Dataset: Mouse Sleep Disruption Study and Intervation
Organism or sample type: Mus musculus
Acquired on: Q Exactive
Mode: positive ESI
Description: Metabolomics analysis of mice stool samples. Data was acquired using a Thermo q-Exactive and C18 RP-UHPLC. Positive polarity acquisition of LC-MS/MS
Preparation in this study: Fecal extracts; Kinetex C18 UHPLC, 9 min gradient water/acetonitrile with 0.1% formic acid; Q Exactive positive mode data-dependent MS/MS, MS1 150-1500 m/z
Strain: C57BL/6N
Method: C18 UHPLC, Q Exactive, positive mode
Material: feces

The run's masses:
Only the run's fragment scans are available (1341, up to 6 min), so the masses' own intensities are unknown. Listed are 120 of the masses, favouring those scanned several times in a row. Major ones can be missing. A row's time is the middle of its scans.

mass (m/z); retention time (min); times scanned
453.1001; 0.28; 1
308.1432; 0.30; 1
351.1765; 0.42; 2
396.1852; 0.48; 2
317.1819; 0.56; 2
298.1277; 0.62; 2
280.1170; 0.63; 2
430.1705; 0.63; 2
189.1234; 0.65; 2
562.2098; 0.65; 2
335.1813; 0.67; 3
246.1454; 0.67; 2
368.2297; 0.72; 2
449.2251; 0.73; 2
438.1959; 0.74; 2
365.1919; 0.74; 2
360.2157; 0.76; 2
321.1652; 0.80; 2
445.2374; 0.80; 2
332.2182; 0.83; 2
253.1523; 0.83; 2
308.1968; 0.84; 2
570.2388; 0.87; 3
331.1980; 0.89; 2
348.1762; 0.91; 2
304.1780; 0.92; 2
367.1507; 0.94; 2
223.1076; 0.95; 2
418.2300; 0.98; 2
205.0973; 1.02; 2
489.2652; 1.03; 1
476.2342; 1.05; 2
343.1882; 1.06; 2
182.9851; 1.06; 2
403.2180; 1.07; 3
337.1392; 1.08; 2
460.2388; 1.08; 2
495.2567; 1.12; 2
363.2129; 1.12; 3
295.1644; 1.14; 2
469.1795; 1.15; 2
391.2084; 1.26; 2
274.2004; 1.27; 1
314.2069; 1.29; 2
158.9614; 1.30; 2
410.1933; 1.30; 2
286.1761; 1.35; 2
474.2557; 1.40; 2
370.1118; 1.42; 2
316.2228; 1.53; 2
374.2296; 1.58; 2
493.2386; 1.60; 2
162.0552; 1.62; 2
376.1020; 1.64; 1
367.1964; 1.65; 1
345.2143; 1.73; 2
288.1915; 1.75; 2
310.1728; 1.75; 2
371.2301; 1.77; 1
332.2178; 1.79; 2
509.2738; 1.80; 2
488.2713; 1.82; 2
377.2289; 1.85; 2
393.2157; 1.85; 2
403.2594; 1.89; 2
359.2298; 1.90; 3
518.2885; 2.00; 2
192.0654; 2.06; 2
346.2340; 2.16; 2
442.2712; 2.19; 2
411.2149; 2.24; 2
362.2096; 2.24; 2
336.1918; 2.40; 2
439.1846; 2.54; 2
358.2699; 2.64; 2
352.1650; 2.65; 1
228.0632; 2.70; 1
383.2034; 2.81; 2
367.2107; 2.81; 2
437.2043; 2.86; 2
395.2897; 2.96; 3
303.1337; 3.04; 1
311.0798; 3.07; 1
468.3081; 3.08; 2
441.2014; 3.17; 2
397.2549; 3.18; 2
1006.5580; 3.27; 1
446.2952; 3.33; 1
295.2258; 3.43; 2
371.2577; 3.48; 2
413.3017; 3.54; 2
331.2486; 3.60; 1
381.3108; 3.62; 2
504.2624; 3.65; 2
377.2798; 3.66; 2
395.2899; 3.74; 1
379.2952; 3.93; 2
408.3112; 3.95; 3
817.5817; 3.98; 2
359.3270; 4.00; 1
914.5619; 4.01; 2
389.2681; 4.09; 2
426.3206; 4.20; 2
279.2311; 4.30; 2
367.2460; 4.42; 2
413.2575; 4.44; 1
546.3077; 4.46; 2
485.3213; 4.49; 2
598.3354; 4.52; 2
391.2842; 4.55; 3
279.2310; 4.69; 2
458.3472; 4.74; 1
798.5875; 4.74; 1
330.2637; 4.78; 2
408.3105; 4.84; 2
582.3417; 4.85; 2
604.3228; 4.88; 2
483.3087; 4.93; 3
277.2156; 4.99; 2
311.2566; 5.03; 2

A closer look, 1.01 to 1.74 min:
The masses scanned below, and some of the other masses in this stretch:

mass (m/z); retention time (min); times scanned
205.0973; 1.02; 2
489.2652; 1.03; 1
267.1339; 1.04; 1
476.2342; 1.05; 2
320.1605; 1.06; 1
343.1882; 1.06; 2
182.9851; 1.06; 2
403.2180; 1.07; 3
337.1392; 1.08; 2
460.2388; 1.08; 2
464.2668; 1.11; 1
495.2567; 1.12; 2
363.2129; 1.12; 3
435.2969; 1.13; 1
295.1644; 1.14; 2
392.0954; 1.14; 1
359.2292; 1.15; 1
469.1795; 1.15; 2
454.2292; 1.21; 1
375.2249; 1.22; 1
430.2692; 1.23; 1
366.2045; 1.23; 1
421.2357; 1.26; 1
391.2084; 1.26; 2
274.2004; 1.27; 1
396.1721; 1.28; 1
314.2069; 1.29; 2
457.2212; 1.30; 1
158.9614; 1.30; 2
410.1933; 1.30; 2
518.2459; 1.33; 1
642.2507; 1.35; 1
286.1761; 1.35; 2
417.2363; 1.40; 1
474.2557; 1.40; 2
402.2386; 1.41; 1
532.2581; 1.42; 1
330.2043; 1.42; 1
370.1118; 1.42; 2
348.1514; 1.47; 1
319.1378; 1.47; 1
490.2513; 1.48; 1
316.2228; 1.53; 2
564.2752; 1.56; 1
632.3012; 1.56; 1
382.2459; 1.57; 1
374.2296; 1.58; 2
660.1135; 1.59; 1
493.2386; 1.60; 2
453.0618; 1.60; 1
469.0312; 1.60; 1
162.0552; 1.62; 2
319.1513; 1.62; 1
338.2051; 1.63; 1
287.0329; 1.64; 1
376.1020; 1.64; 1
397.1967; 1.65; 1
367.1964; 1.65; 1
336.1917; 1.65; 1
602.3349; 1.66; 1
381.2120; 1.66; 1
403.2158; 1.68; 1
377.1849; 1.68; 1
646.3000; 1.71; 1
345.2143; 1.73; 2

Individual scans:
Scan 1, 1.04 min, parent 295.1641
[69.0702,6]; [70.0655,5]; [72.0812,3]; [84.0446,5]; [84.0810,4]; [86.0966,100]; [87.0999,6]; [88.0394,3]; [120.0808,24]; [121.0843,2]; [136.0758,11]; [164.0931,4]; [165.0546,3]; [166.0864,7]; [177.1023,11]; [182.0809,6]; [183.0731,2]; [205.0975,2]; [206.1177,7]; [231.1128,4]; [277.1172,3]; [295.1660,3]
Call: Likely formula C15H22N2O4 ([M+H]+, ion C15H23N2O4+). Confidence 0.98. Class: Carboxylic acids and derivatives.
Peak assignments: m/z 295.1660 C15H23N2O4+ (precursor); m/z 231.1128 C13H15N2O2+; m/z 206.1177 C12H16NO2+ (loss of C3H7NO2); m/z 182.0809 C9H12NO3+; m/z 177.1023 C10H13N2O+; m/z 166.0864 C9H12NO2+; m/z 136.0758 C8H10NO+; m/z 86.0966 C5H12N+; m/z 84.0810 C5H10N+; m/z 84.0446 C4H6NO+; m/z 70.0655 C4H8N+; m/z 69.0702 C5H9+
Candidates for C15H22N2O4 [M+H]+, with the chance of each: Ile-Tyr, CCC(C)C(N)C(=O)NC(Cc1ccc(O)cc1)C(=O)O: 0.27; H-Leu-Tyr-OH, CC(C)CC(N)C(=O)NC(Cc1ccc(O)cc1)C(=O)O: 0.11; not listed: 0.62

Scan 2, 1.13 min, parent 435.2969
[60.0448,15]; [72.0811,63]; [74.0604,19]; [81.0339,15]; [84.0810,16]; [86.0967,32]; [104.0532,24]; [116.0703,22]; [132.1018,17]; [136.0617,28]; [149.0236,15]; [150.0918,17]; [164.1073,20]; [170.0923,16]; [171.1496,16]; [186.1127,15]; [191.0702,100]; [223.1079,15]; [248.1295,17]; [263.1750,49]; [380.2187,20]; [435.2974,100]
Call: Ion formula probably C23H39N4O4+. This scan alone may not settle the call. Confidence 0.67.
Peak assignments: m/z 435.2974 C23H39N4O4+ (precursor); m/z 263.1750 C15H23N2O2+; m/z 248.1295 C14H18NO3+; m/z 223.1079 C11H15N2O3+; m/z 191.0702 C11H11O3+; m/z 186.1127 C9H16NO3+; m/z 171.1496 C9H19N2O+; m/z 170.0923 C7H12N3O2+; m/z 164.1073 C10H14NO+; m/z 150.0918 C9H12NO+; m/z 149.0236 C8H5O3+; m/z 132.1018 C6H14NO2+; m/z 116.0703 C5H10NO2+; m/z 86.0967 C5H12N+; m/z 84.0810 C5H10N+; m/z 81.0339 C5H5O+; m/z 74.0604 C3H8NO+; m/z 72.0811 C4H10N+; m/z 60.0448 C2H6NO+

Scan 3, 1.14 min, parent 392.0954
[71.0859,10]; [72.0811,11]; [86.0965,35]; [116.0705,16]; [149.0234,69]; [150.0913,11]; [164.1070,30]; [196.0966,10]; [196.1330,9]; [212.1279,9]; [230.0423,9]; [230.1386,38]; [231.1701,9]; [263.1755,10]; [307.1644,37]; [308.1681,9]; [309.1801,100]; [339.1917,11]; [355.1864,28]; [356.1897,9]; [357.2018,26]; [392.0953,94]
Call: Ion formula probably C16H19NNaO9+. This ion alone may not settle the call.

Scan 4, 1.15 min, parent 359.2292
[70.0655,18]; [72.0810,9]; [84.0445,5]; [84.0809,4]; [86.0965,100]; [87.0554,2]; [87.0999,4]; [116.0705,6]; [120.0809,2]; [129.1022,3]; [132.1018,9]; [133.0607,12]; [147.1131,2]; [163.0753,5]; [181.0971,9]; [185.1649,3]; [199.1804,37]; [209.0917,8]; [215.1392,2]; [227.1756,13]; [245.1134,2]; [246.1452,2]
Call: [M+H]+ of C16H30N4O5; a weak lead is Ile-Leu-Asn, CCC(C)C(N)C(=O)NC(CC(C)C)C(=O)NC(CC(N)=O)C(=O)O or something close to it. Confidence 0.51. Class: Polypeptides.
Peak assignments: m/z 227.1756 C12H23N2O2+; m/z 199.1804 C11H23N2O+; m/z 181.0971 C9H13N2O2+; m/z 163.0753 C10H11O2+; m/z 133.0607 C4H9N2O3+; m/z 132.1018 C6H14NO2+; m/z 116.0705 C5H10NO2+; m/z 86.0965 C5H12N+; m/z 84.0445 C4H6NO+; m/z 72.0810 C4H10N+; m/z 70.0655 C4H8N+
Candidates for C16H30N4O5 [M+H]+, with the chance of each: Ile-Leu-Asn, CCC(C)C(N)C(=O)NC(CC(C)C)C(=O)NC(CC(N)=O)C(=O)O: 0.11; Leu-Leu-Asn, CC(C)CC(N)C(=O)NC(CC(C)C)C(=O)NC(CC(N)=O)C(=O)O: 0.06; Leu-Ile-Asn, CCC(C)C(NC(=O)C(N)CC(C)C)C(=O)NC(CC(N)=O)C(=O)O: 0.05; Ile-Ile-Asn, CCC(C)C(N)C(=O)NC(C(=O)NC(CC(N)=O)C(=O)O)C(C)CC: 0.05; not listed: 0.73

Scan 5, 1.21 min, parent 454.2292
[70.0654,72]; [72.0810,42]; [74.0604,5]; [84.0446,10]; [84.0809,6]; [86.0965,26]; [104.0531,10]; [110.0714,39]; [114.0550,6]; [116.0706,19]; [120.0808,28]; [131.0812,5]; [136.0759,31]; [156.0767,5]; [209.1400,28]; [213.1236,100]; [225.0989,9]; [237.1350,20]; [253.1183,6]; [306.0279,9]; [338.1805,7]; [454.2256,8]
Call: Ion formula probably C18H33N5NaO7+. This ion alone may not settle the call. Confidence 0.54.
Peak assignments: m/z 454.2256 C18H33N5NaO7+ (precursor); m/z 253.1183 C12H17N2O4+; m/z 213.1236 C10H17N2O3+; m/z 209.1400 C10H17N4O+; m/z 156.0767 C6H10N3O2+; m/z 136.0759 C8H10NO+; m/z 131.0812 C5H11N2O2+; m/z 116.0706 C5H10NO2+; m/z 114.0550 C5H8NO2+; m/z 110.0714 C5H8N3+; m/z 86.0965 C5H12N+; m/z 84.0809 C5H10N+; m/z 84.0446 C4H6NO+; m/z 74.0604 C3H8NO+; m/z 72.0810 C4H10N+; m/z 70.0654 C4H8N+

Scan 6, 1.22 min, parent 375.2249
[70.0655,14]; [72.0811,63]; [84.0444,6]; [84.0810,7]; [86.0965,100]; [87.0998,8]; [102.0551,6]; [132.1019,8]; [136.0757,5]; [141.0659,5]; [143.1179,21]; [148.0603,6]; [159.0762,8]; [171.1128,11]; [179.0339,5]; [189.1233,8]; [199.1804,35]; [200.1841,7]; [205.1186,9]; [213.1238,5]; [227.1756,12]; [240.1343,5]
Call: Ion formula probably C16H31N4O6+. This scan alone may not settle the call. Confidence 0.78.
Peak assignments: m/z 240.1343 C11H18N3O3+; m/z 227.1756 C12H23N2O2+; m/z 213.1238 C10H17N2O3+; m/z 205.1186 C8H17N2O4+; m/z 199.1804 C11H23N2O+; m/z 189.1233 C8H17N2O3+; m/z 179.0339 C9H7O4+; m/z 171.1128 C8H15N2O2+; m/z 159.0762 C6H11N2O3+; m/z 148.0603 C5H10NO4+; m/z 143.1179 C7H15N2O+; m/z 141.0659 C6H9N2O2+; m/z 136.0757 C8H10NO+; m/z 132.1019 C6H14NO2+; m/z 102.0551 C4H8NO2+; m/z 86.0965 C5H12N+; m/z 84.0810 C5H10N+; m/z 84.0444 C4H6NO+; m/z 72.0811 C4H10N+; m/z 70.0655 C4H8N+

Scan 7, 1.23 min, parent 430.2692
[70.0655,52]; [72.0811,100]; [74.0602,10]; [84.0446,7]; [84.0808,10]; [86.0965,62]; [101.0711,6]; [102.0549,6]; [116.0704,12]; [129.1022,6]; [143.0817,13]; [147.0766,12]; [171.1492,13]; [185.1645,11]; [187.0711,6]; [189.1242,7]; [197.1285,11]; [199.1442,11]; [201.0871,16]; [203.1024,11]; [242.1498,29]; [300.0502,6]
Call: Candidate ion formulas, none certain: C24H36N3O4+ 0.34. By mass alone: 143.0817 C6H11N2O2+, 116.0704 C5H10NO2+, 102.0549 C4H8NO2+, 101.0711 C4H9N2O+, 86.0965 C5H12N+, 84.0808 C5H10N+, 84.0446 C4H6NO+, 74.0602 C3H8NO+, 72.0811 C4H10N+, 70.0655 C4H8N+. Often a marker: 86.0965 (leucine or isoleucine immonium), 70.0655 (proline immonium); isomers are possible.

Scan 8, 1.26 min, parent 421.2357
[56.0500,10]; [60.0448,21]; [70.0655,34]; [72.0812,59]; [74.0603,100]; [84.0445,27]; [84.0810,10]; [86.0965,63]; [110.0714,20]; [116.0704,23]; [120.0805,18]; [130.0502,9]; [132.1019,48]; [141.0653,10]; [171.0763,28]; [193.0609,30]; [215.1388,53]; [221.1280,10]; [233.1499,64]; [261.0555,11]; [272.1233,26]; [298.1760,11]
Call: Candidate ion formulas, none certain: C19H37N2O6S+ 0.11. By mass alone: 171.0763 C7H11N2O3+, 141.0653 C6H9N2O2+, 130.0502 C5H8NO3+, 116.0704 C5H10NO2+, 86.0965 C5H12N+, 84.0810 C5H10N+, 84.0445 C4H6NO+, 74.0603 C3H8NO+, 72.0812 C4H10N+, 70.0655 C4H8N+, 60.0448 C2H6NO+, 56.0500 C3H6N+. Often a marker: 86.0965 (leucine or isoleucine immonium), 84.0445 (glutamate or glutamine fragment), 70.0655 (proline immonium); isomers are possible.

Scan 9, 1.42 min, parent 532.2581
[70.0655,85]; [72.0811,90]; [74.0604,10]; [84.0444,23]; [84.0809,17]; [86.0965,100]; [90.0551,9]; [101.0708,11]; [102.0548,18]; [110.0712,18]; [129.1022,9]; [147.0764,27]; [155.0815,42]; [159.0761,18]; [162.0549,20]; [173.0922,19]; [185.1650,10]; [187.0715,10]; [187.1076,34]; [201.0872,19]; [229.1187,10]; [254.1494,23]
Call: By mass alone: 159.0761 C6H11N2O3+, 147.0764 C5H11N2O3+, 110.0712 C5H8N3+, 102.0548 C4H8NO2+, 101.0708 C4H9N2O+, 90.0551 C3H8NO2+, 86.0965 C5H12N+, 84.0809 C5H10N+, 84.0444 C4H6NO+, 74.0604 C3H8NO+, 72.0811 C4H10N+, 70.0655 C4H8N+. Often a marker: 110.0712 (histidine immonium), 86.0965 (leucine or isoleucine immonium), 84.0809 (lysine or pipecolate immonium); isomers are possible.

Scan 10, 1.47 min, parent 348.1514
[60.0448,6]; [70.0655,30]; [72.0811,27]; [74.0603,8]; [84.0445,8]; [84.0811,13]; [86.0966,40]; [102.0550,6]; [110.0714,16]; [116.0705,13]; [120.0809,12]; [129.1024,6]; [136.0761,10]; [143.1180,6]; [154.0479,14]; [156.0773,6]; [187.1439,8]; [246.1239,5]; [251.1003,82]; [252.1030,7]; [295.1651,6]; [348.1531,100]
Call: Likely formula C15H23N3O5 ([M+Na]+, ion C15H23N3NaO5+). Confidence 0.82.
Peak assignments: m/z 348.1531 C15H23N3NaO5+ (precursor); m/z 295.1651 C15H23N2O4+ (loss of NNaO); m/z 251.1003 C10H16N2NaO4+ (loss of C5H7NO); m/z 246.1239 C13H16N3O2+; m/z 187.1439 C9H19N2O2+; m/z 156.0773 C6H10N3O2+; m/z 154.0479 C5H9NNaO3+; m/z 143.1180 C7H15N2O+; m/z 136.0761 C8H10NO+; m/z 129.1024 C6H13N2O+; m/z 116.0705 C5H10NO2+; m/z 110.0714 C5H8N3+; m/z 102.0550 C4H8NO2+; m/z 86.0966 C5H12N+; m/z 84.0811 C5H10N+; m/z 84.0445 C4H6NO+; m/z 74.0603 C3H8NO+; m/z 72.0811 C4H10N+; m/z 70.0655 C4H8N+; m/z 60.0448 C2H6NO+

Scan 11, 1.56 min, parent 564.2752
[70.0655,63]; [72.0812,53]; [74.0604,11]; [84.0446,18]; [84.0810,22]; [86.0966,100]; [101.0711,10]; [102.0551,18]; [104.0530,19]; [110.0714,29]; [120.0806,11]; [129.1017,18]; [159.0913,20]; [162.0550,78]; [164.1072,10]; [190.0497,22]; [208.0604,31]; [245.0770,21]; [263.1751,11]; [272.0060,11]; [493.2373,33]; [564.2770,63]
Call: By mass alone: 164.1072 C10H14NO+, 159.0913 C10H11N2+, 102.0551 C4H8NO2+, 101.0711 C4H9N2O+, 86.0966 C5H12N+, 84.0810 C5H10N+, 84.0446 C4H6NO+, 74.0604 C3H8NO+, 72.0812 C4H10N+, 70.0655 C4H8N+. Often a marker: 159.0913 (tryptophan immonium), 86.0966 (leucine or isoleucine immonium), 84.0810 (lysine or pipecolate immonium); isomers are possible.

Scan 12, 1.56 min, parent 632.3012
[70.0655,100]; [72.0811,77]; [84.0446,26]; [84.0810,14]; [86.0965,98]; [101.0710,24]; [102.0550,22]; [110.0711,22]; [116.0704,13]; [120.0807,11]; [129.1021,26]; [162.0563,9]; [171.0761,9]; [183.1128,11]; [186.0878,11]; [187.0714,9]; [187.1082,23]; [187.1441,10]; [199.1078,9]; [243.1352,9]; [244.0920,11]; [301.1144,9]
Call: By mass alone: 171.0761 C7H11N2O3+, 116.0704 C5H10NO2+, 110.0711 C5H8N3+, 102.0550 C4H8NO2+, 101.0710 C4H9N2O+, 86.0965 C5H12N+, 84.0810 C5H10N+, 84.0446 C4H6NO+, 72.0811 C4H10N+, 70.0655 C4H8N+. Often a marker: 110.0711 (histidine immonium), 86.0965 (leucine or isoleucine immonium), 84.0446 (glutamate or glutamine fragment); isomers are possible.

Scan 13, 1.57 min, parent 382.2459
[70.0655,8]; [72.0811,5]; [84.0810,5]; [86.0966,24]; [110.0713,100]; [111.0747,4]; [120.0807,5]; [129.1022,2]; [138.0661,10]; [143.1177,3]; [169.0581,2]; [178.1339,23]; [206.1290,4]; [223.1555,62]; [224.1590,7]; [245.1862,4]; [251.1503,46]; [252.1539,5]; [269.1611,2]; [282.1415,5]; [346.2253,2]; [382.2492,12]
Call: [M+H]+ of C18H31N5O4; a weak lead is CCC(C)C(NC(=O)C(Cc1cnc[nH]1)NC(=O)C(N)CC(C)C)C(=O)O or something close to it. Confidence 0.52. Class: Polypeptides.
Peak assignments: m/z 382.2492 C18H32N5O4+ (precursor); m/z 251.1503 C12H19N4O2+; m/z 223.1555 C11H19N4O+; m/z 178.1339 C10H16N3+; m/z 138.0661 C6H8N3O+; m/z 110.0713 C5H8N3+; m/z 86.0966 C5H12N+; m/z 84.0810 C5H10N+; m/z 72.0811 C4H10N+; m/z 70.0655 C4H8N+

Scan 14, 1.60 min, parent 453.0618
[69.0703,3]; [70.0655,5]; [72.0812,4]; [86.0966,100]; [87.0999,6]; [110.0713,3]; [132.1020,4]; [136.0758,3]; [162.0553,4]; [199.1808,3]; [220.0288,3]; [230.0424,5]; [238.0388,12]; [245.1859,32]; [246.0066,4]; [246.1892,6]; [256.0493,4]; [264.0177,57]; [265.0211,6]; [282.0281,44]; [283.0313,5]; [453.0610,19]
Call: Candidate ion formulas, none certain: C15H21N2O10S2+ 0.12. By mass alone: 86.0966 C5H12N+. Often a marker: 86.0966 (leucine or isoleucine immonium); isomers are possible.

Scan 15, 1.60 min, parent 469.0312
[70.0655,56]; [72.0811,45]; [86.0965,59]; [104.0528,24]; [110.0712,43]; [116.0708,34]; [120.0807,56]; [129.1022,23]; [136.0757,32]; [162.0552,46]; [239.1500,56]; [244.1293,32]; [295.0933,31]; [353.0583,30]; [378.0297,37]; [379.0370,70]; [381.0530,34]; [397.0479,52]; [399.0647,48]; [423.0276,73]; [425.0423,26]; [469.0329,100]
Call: Candidate ion formulas, none certain: C13H19N4O9P2S+ 0.10. Precursor loses CO2 to 425.0423, CH2O2 to 423.0276. By mass alone: 116.0708 C5H10NO2+, 86.0965 C5H12N+, 72.0811 C4H10N+, 70.0655 C4H8N+. Often a marker: 86.0965 (leucine or isoleucine immonium), 70.0655 (proline immonium); isomers are possible.

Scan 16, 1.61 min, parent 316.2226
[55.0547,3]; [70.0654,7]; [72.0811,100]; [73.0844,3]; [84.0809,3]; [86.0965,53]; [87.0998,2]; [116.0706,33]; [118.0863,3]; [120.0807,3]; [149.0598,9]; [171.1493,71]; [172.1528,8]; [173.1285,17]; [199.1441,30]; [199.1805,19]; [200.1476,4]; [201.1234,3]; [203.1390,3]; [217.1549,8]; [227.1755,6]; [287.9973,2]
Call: Likely CC(C)C(N)C(=O)NC(C(=O)NC(C(=O)O)C(C)C)C(C)C or a close isomer (C15H29N3O4, [M+H]+). Confidence 0.70. Class: Polypeptides.
Peak assignments: m/z 227.1755 C12H23N2O2+ (loss of C3H7NO2); m/z 217.1549 C10H21N2O3+ (loss of C5H9NO); m/z 199.1805 C11H23N2O+; m/z 199.1441 C10H19N2O2+; m/z 173.1285 C8H17N2O2+; m/z 171.1493 C9H19N2O+; m/z 149.0598 C9H9O2+; m/z 116.0706 C5H10NO2+; m/z 86.0965 C5H12N+; m/z 72.0811 C4H10N+; m/z 70.0654 C4H8N+

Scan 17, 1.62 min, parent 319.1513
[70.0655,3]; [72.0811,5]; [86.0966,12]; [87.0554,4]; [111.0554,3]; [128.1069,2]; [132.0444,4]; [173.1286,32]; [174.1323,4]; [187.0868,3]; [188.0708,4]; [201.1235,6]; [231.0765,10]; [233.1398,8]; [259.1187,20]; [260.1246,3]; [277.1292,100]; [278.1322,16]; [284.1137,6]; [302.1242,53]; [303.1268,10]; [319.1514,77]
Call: Ion formula probably C14H19N6O3+. This scan alone may not settle the call. Confidence 0.74.
Peak assignments: m/z 319.1514 C14H19N6O3+ (precursor); m/z 302.1242 C14H16N5O3+ (loss of NH3); m/z 284.1137 C14H14N5O2+ (loss of H2O + NH3); m/z 277.1292 C13H17N4O3+ (loss of CH2N2); m/z 259.1187 C13H15N4O2+ (loss of CH4N2O); m/z 233.1398 C12H17N4O+ (loss of C2H2N2O2); m/z 231.0765 C12H11N2O3+ (loss of C2H8N4); m/z 188.0708 C11H10NO2+; m/z 132.0444 C8H6NO+; m/z 86.0966 C5H12N+; m/z 72.0811 C4H10N+

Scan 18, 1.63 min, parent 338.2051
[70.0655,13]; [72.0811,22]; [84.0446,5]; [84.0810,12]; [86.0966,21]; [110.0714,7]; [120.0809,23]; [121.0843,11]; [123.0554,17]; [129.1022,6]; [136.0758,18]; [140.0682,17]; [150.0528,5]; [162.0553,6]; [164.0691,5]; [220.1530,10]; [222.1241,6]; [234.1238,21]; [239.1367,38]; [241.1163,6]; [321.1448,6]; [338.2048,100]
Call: Likely formula C15H29N3O4 ([M+Na]+, ion C15H29N3NaO4+). Confidence 0.93.
Peak assignments: m/z 338.2048 C15H29N3NaO4+ (precursor); m/z 241.1163 C9H18N2NaO4+ (loss of C6H11N); m/z 239.1367 C10H20N2NaO3+ (loss of C5H9NO); m/z 220.1530 C10H22NO4+; m/z 164.0691 C7H11NNaO2+; m/z 162.0553 C9H8NO2+; m/z 150.0528 C6H9NNaO2+; m/z 140.0682 C5H11NNaO2+; m/z 136.0758 C8H10NO+; m/z 129.1022 C6H13N2O+; m/z 123.0554 C6H7N2O+; m/z 110.0714 C5H8N3+; m/z 86.0966 C5H12N+; m/z 84.0810 C5H10N+; m/z 84.0446 C4H6NO+; m/z 72.0811 C4H10N+; m/z 70.0655 C4H8N+
Candidates for C15H29N3O4 [M+Na]+, with the chance of each: CC(C)C(N)C(=O)NC(C(=O)NC(C(=O)O)C(C)C)C(C)C: 0.10; not listed: 0.90

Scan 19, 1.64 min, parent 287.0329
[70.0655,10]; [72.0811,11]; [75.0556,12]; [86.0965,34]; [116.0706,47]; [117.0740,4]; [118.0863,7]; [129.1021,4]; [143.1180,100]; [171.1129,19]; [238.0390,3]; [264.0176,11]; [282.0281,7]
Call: By mass alone: 86.0965 C5H12N+, 75.0556 C2H7N2O+, 72.0811 C4H10N+, 70.0655 C4H8N+. Often a marker: 86.0965 (leucine or isoleucine immonium); isomers are possible.

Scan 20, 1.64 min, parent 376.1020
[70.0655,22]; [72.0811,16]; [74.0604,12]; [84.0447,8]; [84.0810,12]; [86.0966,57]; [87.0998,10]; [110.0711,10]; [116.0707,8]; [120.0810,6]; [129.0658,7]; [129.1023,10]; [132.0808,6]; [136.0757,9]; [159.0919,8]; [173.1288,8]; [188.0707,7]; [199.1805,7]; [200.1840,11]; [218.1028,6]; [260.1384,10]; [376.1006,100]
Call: By mass alone: 159.0919 C10H11N2+, 132.0808 C9H10N+, 129.0658 C5H9N2O2+, 116.0707 C5H10NO2+, 110.0711 C5H8N3+, 86.0966 C5H12N+, 84.0810 C5H10N+, 84.0447 C4H6NO+, 74.0604 C3H8NO+, 72.0811 C4H10N+, 70.0655 C4H8N+. Often a marker: 110.0711 (histidine immonium), 86.0966 (leucine or isoleucine immonium), 84.0810 (lysine or pipecolate immonium); isomers are possible.

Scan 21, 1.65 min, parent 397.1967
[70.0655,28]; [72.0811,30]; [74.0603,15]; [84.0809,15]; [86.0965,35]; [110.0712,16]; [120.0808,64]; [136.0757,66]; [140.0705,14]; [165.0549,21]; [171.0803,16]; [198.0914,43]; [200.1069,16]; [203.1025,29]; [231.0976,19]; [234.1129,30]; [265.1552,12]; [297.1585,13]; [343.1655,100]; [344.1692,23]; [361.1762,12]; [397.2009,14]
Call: Likely formula C19H28N2O7 ([M+H]+, ion C19H29N2O7+). This scan alone may not settle the call. Confidence 0.82.
Peak assignments: m/z 397.2009 C19H29N2O7+ (precursor); m/z 361.1762 C19H25N2O5+ (loss of 2 H2O); m/z 343.1655 C19H23N2O4+ (loss of 3 H2O); m/z 297.1585 C18H21N2O2+; m/z 265.1552 C14H21N2O3+; m/z 234.1129 C13H16NO3+; m/z 231.0976 C9H15N2O5+; m/z 203.1025 C8H15N2O4+; m/z 200.1069 C13H14NO+; m/z 198.0914 C13H12NO+; m/z 171.0803 C12H11O+; m/z 165.0549 C9H9O3+; m/z 140.0705 C7H10NO2+; m/z 136.0757 C8H10NO+; m/z 86.0965 C5H12N+; m/z 84.0809 C5H10N+; m/z 74.0603 C3H8NO+; m/z 72.0811 C4H10N+; m/z 70.0655 C4H8N+

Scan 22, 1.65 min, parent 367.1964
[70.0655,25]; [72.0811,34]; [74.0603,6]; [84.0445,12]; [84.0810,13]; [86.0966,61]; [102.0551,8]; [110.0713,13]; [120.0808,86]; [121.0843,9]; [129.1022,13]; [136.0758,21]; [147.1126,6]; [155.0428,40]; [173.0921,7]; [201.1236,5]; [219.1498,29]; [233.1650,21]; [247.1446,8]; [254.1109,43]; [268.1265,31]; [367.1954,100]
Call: Likely formula C15H28N4O5 ([M+Na]+, ion C15H28N4NaO5+). Confidence 0.78.
Peak assignments: m/z 367.1954 C15H28N4NaO5+ (precursor); m/z 268.1265 C10H19N3NaO4+ (loss of C5H9NO); m/z 254.1109 C9H17N3NaO4+; m/z 247.1446 C14H19N2O2+; m/z 233.1650 C14H21N2O+; m/z 219.1498 C13H19N2O+; m/z 201.1236 C9H17N2O3+; m/z 173.0921 C7H13N2O3+; m/z 155.0428 C4H8N2NaO3+; m/z 147.1126 C6H15N2O2+; m/z 136.0758 C8H10NO+; m/z 129.1022 C6H13N2O+; m/z 110.0713 C5H8N3+; m/z 102.0551 C4H8NO2+; m/z 86.0966 C5H12N+; m/z 84.0810 C5H10N+; m/z 84.0445 C4H6NO+; m/z 74.0603 C3H8NO+; m/z 72.0811 C4H10N+; m/z 70.0655 C4H8N+

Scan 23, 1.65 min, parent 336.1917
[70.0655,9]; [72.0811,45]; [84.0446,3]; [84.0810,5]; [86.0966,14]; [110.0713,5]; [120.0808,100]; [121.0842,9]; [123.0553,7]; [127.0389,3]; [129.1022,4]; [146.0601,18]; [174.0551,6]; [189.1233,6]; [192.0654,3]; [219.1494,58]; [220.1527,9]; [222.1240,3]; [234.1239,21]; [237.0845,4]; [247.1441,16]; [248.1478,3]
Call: Likely formula C17H25N3O4 ([M+H]+, ion C17H26N3O4+). Confidence 0.98.
Peak assignments: m/z 247.1441 C14H19N2O2+ (loss of C3H7NO2); m/z 234.1239 C12H16N3O2+; m/z 219.1494 C13H19N2O+; m/z 189.1233 C8H17N2O3+; m/z 174.0551 C10H8NO2+; m/z 146.0601 C9H8NO+; m/z 129.1022 C6H13N2O+; m/z 123.0553 C6H7N2O+; m/z 110.0713 C5H8N3+; m/z 86.0966 C5H12N+; m/z 84.0810 C5H10N+; m/z 72.0811 C4H10N+; m/z 70.0655 C4H8N+
Candidates for C17H25N3O4 [M+H]+, with the chance of each: Phe-Val-Ala, CC(NC(=O)C(NC(=O)C(N)Cc1ccccc1)C(C)C)C(=O)O: 0.10; Phe-Ala-Val, CC(NC(=O)C(N)Cc1ccccc1)C(=O)NC(C(=O)O)C(C)C: 0.07; not listed: 0.83

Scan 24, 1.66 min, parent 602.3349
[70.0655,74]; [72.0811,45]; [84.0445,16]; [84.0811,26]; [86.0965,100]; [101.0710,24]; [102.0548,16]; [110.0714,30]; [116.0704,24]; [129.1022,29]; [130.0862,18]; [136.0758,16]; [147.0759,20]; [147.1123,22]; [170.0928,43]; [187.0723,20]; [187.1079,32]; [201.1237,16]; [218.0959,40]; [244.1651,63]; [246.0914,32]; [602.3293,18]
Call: Likely formula C26H47N7O7S ([M+H]+, ion C26H48N7O7S+). Confidence 0.99. Class: Polypeptides.
Peak assignments: m/z 602.3293 C26H48N7O7S+ (precursor); m/z 244.1651 C11H22N3O3+; m/z 201.1237 C9H17N2O3+; m/z 187.1079 C8H15N2O3+; m/z 170.0928 C7H12N3O2+; m/z 147.1123 C6H15N2O2+; m/z 147.0759 C5H11N2O3+; m/z 136.0758 C8H10NO+; m/z 130.0862 C6H12NO2+; m/z 129.1022 C6H13N2O+; m/z 116.0704 C5H10NO2+; m/z 110.0714 C5H8N3+; m/z 102.0548 C4H8NO2+; m/z 101.0710 C4H9N2O+; m/z 86.0965 C5H12N+; m/z 84.0811 C5H10N+; m/z 84.0445 C4H6NO+; m/z 72.0811 C4H10N+; m/z 70.0655 C4H8N+
Candidates for C26H47N7O7S [M+H]+, with the chance of each: CCC(C)C(NC(=O)C(CCSC)NC(=O)C(N)CC(N)=O)C(=O)N1CCCC1C(=O)NC(CCCCN)C(=O)O (in silico): 0.07; CSCCC(NC(=O)C(N)CC(N)=O)C(=O)NC(CC(C)C)C(=O)N1CCCC1C(=O)NC(CCCCN)C(=O)O (in silico): 0.03; not listed: 0.90

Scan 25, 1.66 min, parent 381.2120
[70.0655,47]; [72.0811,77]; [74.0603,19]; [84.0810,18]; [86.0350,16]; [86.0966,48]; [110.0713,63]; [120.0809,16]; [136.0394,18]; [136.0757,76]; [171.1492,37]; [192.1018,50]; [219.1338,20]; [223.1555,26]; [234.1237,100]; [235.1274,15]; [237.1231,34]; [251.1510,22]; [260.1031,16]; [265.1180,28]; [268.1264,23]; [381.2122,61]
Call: Ion formula probably C16H30N4NaO5+. This ion alone may not settle the call. Confidence 0.68.
Peak assignments: m/z 381.2122 C16H30N4NaO5+ (precursor); m/z 268.1264 C10H19N3NaO4+; m/z 265.1180 C13H17N2O4+; m/z 237.1231 C12H17N2O3+; m/z 223.1555 C11H19N4O+; m/z 219.1338 C9H19N2O4+; m/z 192.1018 C11H14NO2+; m/z 171.1492 C9H19N2O+; m/z 136.0757 C8H10NO+; m/z 136.0394 C7H6NO2+; m/z 110.0713 C5H8N3+; m/z 86.0966 C5H12N+; m/z 84.0810 C5H10N+; m/z 74.0603 C3H8NO+; m/z 72.0811 C4H10N+; m/z 70.0655 C4H8N+

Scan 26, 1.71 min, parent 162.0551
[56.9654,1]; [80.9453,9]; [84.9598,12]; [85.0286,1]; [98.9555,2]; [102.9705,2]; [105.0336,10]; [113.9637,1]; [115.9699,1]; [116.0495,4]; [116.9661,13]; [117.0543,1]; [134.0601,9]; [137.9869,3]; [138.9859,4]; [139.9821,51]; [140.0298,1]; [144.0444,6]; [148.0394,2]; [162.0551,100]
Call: Likely magnesium adduct ion: MgC3H12N3OS+. Confidence 0.56.

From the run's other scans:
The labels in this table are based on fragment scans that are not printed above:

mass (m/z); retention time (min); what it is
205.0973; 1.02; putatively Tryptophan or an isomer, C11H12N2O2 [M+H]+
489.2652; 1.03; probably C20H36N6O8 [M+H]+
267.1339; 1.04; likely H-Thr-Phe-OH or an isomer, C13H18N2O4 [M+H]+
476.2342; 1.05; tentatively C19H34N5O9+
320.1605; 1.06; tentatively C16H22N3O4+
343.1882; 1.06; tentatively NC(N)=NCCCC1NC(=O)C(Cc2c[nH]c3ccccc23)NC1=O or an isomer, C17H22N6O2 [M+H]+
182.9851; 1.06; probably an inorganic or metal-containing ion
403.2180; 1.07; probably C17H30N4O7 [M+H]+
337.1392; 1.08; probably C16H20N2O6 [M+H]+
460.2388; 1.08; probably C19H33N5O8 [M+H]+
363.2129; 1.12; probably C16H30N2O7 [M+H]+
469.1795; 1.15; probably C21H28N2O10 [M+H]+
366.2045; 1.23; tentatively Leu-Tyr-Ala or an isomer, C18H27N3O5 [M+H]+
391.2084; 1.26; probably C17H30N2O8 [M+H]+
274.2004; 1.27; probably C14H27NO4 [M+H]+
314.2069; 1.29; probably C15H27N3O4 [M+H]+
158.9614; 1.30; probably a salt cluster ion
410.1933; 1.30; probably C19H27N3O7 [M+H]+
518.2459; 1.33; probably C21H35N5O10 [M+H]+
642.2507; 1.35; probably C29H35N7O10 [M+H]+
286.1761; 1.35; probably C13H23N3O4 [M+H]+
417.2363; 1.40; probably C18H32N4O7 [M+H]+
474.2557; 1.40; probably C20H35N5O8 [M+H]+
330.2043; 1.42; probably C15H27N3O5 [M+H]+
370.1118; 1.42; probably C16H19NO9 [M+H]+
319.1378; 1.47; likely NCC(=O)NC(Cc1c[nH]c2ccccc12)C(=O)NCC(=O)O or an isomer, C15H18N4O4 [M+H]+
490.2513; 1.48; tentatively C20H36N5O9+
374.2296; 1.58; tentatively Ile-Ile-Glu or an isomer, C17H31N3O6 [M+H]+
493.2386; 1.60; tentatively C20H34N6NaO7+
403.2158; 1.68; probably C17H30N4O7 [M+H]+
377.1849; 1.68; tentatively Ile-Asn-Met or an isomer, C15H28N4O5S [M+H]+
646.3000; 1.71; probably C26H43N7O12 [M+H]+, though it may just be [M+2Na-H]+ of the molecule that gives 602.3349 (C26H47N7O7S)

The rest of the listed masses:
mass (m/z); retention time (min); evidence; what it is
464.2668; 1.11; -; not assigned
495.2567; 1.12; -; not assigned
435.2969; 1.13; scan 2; tentatively C23H39N4O4+
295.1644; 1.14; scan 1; probably C15H22N2O4 [M+H]+
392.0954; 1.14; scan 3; tentatively C16H19NNaO9+
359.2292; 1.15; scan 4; tentatively Ile-Leu-Asn or an isomer, C16H30N4O5 [M+H]+
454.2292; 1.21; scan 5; tentatively C18H33N5NaO7+
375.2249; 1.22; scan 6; tentatively C16H31N4O6+
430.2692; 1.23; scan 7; not assigned
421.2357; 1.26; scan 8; not assigned
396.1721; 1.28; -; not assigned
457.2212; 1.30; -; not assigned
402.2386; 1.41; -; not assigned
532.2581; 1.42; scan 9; not assigned
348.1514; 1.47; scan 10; probably C15H23N3O5 [M+Na]+
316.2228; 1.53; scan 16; likely CC(C)C(N)C(=O)NC(C(=O)NC(C(=O)O)C(C)C)C(C)C or an isomer, C15H29N3O4 [M+H]+
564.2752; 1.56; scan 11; not assigned
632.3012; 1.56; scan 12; not assigned
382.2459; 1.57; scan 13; tentatively CCC(C)C(NC(=O)C(Cc1cnc[nH]1)NC(=O)C(N)CC(C)C)C(=O)O or an isomer, C18H31N5O4 [M+H]+
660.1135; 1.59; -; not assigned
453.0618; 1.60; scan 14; not assigned
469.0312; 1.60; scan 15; not assigned
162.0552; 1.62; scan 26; probably a magnesium adduct ion
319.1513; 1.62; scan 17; tentatively C14H19N6O3+
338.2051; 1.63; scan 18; probably C15H29N3O4 [M+Na]+
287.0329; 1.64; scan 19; not assigned
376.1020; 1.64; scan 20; not assigned
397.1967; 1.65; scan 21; probably C19H28N2O7 [M+H]+
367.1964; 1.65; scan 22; probably C15H28N4O5 [M+Na]+
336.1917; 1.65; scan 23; probably C17H25N3O4 [M+H]+
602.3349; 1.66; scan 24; probably C26H47N7O7S [M+H]+
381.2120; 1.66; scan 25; tentatively C16H30N4NaO5+
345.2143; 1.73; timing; probably [M+H]+ of the molecule that gives 367.1964 (C15H28N4O5)

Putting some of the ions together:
- At 1.65 min, 2 masses probably come from one molecule, C15H28N4O5: 367.1964 [M+Na]+ and 345.2143 [M+H]+.